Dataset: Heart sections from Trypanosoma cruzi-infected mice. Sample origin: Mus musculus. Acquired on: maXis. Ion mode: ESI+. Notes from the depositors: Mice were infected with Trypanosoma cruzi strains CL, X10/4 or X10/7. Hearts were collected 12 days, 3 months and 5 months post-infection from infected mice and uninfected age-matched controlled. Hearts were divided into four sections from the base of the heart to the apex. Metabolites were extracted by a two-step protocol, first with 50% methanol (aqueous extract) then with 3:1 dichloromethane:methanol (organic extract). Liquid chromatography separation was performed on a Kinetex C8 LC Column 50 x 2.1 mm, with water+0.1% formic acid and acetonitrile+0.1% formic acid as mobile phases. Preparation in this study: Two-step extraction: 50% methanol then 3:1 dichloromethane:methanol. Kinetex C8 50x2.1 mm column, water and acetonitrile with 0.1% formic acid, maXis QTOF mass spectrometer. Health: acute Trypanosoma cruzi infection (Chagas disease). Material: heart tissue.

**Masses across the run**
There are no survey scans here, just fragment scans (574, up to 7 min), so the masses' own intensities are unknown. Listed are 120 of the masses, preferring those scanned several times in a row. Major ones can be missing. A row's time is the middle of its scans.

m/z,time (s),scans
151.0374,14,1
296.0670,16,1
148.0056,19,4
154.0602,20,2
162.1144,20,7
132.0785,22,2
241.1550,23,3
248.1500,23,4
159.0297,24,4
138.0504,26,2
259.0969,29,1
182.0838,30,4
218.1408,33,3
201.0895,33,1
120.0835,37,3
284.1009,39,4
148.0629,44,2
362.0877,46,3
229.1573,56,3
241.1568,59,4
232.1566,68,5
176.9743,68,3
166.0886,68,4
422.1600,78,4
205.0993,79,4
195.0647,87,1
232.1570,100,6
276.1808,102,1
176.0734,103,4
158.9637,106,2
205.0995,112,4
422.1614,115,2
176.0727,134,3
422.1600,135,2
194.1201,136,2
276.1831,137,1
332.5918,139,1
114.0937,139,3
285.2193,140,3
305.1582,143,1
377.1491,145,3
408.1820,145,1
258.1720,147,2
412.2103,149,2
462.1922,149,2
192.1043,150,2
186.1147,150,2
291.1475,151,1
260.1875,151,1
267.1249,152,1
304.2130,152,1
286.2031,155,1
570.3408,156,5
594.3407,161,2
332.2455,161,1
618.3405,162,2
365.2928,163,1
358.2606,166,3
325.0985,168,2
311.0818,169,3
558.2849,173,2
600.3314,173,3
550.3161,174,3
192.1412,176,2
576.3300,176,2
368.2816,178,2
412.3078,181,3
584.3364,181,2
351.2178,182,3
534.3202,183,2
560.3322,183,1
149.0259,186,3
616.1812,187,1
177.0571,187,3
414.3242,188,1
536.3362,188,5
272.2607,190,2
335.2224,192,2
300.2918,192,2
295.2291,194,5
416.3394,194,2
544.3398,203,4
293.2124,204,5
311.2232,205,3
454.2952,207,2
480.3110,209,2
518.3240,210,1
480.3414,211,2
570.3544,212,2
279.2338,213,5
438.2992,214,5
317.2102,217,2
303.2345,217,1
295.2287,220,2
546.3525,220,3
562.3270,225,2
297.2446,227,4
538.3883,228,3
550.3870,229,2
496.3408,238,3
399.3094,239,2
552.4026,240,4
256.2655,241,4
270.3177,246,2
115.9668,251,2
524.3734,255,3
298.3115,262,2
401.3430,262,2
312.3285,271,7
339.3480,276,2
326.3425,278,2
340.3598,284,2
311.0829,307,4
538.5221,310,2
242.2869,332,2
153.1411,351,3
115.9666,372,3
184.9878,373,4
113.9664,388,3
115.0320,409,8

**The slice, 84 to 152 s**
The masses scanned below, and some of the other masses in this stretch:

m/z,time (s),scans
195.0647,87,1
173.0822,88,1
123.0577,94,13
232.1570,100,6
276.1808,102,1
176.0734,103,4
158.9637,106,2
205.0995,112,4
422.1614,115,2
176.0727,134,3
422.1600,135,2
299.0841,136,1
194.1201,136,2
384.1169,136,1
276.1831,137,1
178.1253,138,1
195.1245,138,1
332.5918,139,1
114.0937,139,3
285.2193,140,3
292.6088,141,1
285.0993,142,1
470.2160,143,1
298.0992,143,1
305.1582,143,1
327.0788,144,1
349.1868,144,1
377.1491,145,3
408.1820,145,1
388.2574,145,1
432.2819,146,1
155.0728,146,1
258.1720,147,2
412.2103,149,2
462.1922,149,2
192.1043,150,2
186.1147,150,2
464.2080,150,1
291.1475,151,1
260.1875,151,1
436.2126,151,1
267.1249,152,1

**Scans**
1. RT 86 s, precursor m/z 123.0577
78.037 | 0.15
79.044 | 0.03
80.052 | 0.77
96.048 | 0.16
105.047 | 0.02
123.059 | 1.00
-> Ion formula probably C4H12O2P+. May be an in-source fragment. Some main peaks are unassigned, so the spectrum may be mixed.

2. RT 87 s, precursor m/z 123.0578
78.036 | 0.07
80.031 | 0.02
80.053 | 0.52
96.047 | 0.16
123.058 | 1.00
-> Precursor loses HCN to 96.047, HNCO to 80.053, CH3NO to 78.036. Formula: undetermined. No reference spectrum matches.

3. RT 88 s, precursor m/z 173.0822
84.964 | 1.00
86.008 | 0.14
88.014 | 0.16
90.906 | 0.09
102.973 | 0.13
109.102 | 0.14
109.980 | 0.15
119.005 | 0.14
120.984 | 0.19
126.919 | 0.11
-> Reads as inorganic or metal-containing ion. This scan alone may not settle the call.

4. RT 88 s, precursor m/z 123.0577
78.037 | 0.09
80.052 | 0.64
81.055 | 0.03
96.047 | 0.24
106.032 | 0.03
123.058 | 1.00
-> Ion formula probably C4H12O2P+. May be an in-source fragment.

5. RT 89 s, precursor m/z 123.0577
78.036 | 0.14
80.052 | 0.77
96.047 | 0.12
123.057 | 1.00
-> Ion formula probably C4H12O2P+. May be an in-source fragment. Some main peaks are unassigned, so the spectrum may be mixed.

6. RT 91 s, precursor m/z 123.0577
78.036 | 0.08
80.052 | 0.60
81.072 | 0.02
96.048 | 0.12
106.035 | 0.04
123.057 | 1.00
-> Precursor loses HCN to 96.048, HNCO to 80.052, CH3NO to 78.036. Formula: undetermined. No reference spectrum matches.

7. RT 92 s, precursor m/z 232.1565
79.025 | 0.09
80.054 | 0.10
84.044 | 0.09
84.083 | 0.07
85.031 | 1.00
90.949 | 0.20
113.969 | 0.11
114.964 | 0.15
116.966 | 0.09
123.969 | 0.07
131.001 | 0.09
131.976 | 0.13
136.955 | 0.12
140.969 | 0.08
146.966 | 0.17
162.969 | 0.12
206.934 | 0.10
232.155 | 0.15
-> Composition C11H22NO4+; not identified further. This scan alone may not settle the call. Some main peaks are unassigned, so the spectrum may be mixed.

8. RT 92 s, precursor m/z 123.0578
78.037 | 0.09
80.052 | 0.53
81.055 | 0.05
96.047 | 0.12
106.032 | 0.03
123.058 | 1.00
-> Precursor loses HCN to 96.047, HNCO to 80.052, CH3NO to 78.037. Formula: undetermined. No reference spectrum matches.

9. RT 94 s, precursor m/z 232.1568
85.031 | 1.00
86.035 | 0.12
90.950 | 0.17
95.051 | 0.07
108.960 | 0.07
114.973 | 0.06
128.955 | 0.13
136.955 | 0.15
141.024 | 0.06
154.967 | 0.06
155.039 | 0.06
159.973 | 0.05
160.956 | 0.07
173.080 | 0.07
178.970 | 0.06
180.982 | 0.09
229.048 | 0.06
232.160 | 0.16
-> Composition C11H22NO4+; not identified further. This scan alone may not settle the call. Some main peaks are unassigned, so the spectrum may be mixed.

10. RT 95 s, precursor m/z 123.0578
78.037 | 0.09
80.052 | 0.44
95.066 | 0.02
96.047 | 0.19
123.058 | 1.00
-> Precursor loses HCN to 96.047, HNCO to 80.052, CH3NO to 78.037. Formula: undetermined. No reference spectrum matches.

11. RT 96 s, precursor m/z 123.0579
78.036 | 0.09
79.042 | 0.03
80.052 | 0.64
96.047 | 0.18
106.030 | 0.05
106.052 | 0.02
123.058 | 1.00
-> Precursor loses HCN to 96.047, HNCO to 80.052, CH3NO to 78.036. Formula: undetermined. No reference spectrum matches.

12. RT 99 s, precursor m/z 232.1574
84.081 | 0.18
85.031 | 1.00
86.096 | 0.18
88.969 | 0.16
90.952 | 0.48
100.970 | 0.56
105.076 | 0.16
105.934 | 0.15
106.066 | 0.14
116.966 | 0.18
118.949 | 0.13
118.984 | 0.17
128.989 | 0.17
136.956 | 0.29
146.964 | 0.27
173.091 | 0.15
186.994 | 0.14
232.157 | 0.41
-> By mass alone: 86.096 C5H12N+, 84.081 C5H10N+. Often a marker: 86.096 (leucine or isoleucine immonium), 84.081 (lysine or pipecolate immonium); isomers are possible. Formula: undetermined. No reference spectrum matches.

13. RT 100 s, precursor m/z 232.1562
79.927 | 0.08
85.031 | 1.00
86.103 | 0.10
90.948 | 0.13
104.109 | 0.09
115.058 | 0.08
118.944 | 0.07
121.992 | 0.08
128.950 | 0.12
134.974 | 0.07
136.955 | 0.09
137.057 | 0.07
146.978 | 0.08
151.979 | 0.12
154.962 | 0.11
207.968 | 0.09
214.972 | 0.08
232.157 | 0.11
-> Composition C11H22NO4+; not identified further. This scan alone may not settle the call. Some main peaks are unassigned, so the spectrum may be mixed.

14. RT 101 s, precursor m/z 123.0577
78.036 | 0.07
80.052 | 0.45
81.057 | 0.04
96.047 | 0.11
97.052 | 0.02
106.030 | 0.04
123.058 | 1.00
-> Precursor loses HCN to 96.047, HNCO to 80.052, CH3NO to 78.036. Formula: undetermined. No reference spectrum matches.

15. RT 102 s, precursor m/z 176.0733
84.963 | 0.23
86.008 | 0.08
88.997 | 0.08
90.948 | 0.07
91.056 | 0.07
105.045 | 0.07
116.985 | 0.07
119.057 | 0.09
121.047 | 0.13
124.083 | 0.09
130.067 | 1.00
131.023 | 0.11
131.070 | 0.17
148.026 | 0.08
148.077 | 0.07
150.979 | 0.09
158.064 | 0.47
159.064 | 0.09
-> Ion formula probably C7H14NO2S+.

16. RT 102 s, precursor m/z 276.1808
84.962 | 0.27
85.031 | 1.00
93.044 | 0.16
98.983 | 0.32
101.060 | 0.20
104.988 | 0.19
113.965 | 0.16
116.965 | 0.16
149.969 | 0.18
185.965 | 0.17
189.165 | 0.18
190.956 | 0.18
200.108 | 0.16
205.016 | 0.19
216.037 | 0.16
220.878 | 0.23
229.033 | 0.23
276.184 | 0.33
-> Ion formula probably C13H26NO5+. This scan alone may not settle the call. Some main peaks are unassigned, so the spectrum may be mixed.

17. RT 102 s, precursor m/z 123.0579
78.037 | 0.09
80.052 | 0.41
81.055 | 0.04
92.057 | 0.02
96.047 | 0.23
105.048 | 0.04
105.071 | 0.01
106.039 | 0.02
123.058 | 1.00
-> Precursor loses HCN to 96.047, HNCO to 80.052, CH3NO to 78.037. Formula: undetermined. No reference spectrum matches.

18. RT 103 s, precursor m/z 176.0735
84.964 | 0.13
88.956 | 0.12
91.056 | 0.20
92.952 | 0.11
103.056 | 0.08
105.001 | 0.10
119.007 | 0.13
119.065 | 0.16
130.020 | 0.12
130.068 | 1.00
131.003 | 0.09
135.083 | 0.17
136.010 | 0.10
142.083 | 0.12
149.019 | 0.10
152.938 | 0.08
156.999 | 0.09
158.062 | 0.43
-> Precursor loses H2O to 158.062, CH2O2 to 130.068. Tentative formulas, best first: C7H14NO2S+ 0.79. If right, neutral C7H13NO2S, [M+H]+. Under C7H14NO2S+: assigned ions: 158.062 C7H12NOS+, 130.068 C6H12NS+, 105.001 C3H5O2S+, 91.056 C4H11S+. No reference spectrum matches.

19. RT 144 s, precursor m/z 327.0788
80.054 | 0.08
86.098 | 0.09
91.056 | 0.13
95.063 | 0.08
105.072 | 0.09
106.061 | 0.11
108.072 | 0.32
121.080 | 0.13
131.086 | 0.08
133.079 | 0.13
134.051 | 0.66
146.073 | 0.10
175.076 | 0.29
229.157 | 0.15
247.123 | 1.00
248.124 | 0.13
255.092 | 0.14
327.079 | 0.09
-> Precursor loses SO3 to 247.123. By mass alone: 131.086 C10H11+. Formula: undetermined. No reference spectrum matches.

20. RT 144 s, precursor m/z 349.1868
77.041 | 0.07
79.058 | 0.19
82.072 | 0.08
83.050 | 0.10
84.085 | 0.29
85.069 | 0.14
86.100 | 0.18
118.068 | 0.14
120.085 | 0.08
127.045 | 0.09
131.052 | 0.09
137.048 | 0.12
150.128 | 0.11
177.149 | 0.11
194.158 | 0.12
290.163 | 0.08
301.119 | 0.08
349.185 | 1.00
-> Ion formula probably C14H30NaO8+. This ion alone may not settle the call. Some main peaks are unassigned, so the spectrum may be mixed.

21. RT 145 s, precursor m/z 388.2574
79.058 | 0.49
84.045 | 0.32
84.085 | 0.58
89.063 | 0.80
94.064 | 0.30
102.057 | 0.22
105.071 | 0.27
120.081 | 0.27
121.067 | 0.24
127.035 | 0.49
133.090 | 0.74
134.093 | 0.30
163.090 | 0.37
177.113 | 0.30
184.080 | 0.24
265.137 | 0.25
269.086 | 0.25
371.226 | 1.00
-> Ion formula probably C16H38NO9+. This scan alone may not settle the call. Some main peaks are unassigned, so the spectrum may be mixed.

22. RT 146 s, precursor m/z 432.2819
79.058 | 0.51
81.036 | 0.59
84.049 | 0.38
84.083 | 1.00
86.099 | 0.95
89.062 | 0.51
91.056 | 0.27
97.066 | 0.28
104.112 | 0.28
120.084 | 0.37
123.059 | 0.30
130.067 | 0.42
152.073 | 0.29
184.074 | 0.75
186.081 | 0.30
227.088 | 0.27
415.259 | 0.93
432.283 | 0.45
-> By mass alone: 97.066 C6H9O+. Formula: undetermined. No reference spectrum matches.

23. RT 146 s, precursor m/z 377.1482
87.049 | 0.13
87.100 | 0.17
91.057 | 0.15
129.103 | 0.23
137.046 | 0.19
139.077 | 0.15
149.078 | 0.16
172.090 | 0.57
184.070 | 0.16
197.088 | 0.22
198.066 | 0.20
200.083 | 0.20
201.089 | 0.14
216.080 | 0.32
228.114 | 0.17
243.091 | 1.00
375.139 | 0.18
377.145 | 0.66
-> Tentatively Riboflavin, Cc1cc2nc3c(=O)[nH]c(=O)nc-3n(CC(O)C(O)C(O)CO)c2cc1C (C17H20N4O6, [M+H]+).
Ranked candidates for C17H20N4O6 [M+H]+: 58% Riboflavin, Cc1cc2nc3c(=O)[nH]c(=O)nc-3n(CC(O)C(O)C(O)CO)c2cc1C; 4% Cc1ccc2c(nc3c(=O)[nH]c(=O)nc-3n2CC(O)C(O)C(O)CO)c1C; 38% not listed
Peak assignments: m/z 129.103 C6H13N2O+; m/z 197.088 C4H13N4O5+; m/z 198.066 C11H8N3O+; m/z 200.083 C11H10N3O+; m/z 216.080 C16H10N+; m/z 228.114 C13H14N3O+

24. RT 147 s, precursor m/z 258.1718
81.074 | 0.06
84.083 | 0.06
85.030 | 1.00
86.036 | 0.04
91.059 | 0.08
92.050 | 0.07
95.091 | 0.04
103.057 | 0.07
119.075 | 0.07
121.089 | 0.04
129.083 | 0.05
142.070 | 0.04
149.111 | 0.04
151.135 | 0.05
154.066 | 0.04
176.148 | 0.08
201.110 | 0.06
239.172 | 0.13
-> Ion formula probably C13H24NO4+.
Peak assignments: m/z 85.030 C4H5O2+; m/z 92.050 C6H6N+

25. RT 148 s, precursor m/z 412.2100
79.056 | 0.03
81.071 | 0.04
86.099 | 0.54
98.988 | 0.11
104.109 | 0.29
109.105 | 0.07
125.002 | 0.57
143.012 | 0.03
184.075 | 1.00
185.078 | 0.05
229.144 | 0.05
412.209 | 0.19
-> A weak lead: LPC 9:1;O, C17H34NO8P, [M+H]+.
Peak assignments: m/z 229.144 C12H21O4+; m/z 412.209 precursor

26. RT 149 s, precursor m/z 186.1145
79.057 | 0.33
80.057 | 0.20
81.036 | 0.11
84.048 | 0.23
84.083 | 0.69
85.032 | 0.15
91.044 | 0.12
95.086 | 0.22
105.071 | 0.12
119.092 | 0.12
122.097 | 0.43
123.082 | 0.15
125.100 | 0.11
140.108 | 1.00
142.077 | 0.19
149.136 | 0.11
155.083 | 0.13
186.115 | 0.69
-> Precursor loses CH2O2 to 140.108, CH2O2 + H2O to 122.097. By mass alone: 122.097 C8H12N+, 95.086 C7H11+. Formula: undetermined. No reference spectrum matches.

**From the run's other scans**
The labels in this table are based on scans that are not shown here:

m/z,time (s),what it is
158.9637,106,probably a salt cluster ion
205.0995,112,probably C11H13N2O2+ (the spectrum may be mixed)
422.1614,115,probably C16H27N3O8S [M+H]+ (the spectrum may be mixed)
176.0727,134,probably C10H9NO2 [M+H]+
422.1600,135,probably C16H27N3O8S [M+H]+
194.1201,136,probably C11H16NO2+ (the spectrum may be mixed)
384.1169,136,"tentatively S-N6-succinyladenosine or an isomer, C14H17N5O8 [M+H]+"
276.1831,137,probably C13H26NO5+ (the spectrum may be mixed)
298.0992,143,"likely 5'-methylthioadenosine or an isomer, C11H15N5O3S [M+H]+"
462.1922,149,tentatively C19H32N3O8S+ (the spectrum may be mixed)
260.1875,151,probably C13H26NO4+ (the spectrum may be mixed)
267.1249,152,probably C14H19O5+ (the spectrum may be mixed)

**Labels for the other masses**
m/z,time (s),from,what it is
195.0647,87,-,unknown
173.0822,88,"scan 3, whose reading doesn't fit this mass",unknown
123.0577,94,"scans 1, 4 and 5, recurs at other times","tentatively C4H12O2P+ (the spectrum may be mixed) (perhaps background, or a peak's tail)"
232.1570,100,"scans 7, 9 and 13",probably C11H22NO4+ (the spectrum may be mixed)
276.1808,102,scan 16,tentatively C13H26NO5+ (the spectrum may be mixed)
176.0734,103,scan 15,tentatively C7H14NO2S+
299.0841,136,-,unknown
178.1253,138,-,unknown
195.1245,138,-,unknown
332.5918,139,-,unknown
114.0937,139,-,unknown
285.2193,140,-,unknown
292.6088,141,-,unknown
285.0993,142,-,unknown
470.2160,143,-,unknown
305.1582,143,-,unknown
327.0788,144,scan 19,unknown
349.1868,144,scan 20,tentatively C14H30NaO8+ (the spectrum may be mixed)
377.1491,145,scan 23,"tentatively Riboflavin, C17H20N4O6 [M+H]+"
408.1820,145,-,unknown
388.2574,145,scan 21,tentatively C16H38NO9+ (the spectrum may be mixed)
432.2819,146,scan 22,unknown
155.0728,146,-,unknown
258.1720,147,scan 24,tentatively C13H24NO4+
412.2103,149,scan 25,"tentatively LPC 9:1;O, C17H34NO8P [M+H]+"
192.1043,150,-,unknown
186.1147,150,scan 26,unknown
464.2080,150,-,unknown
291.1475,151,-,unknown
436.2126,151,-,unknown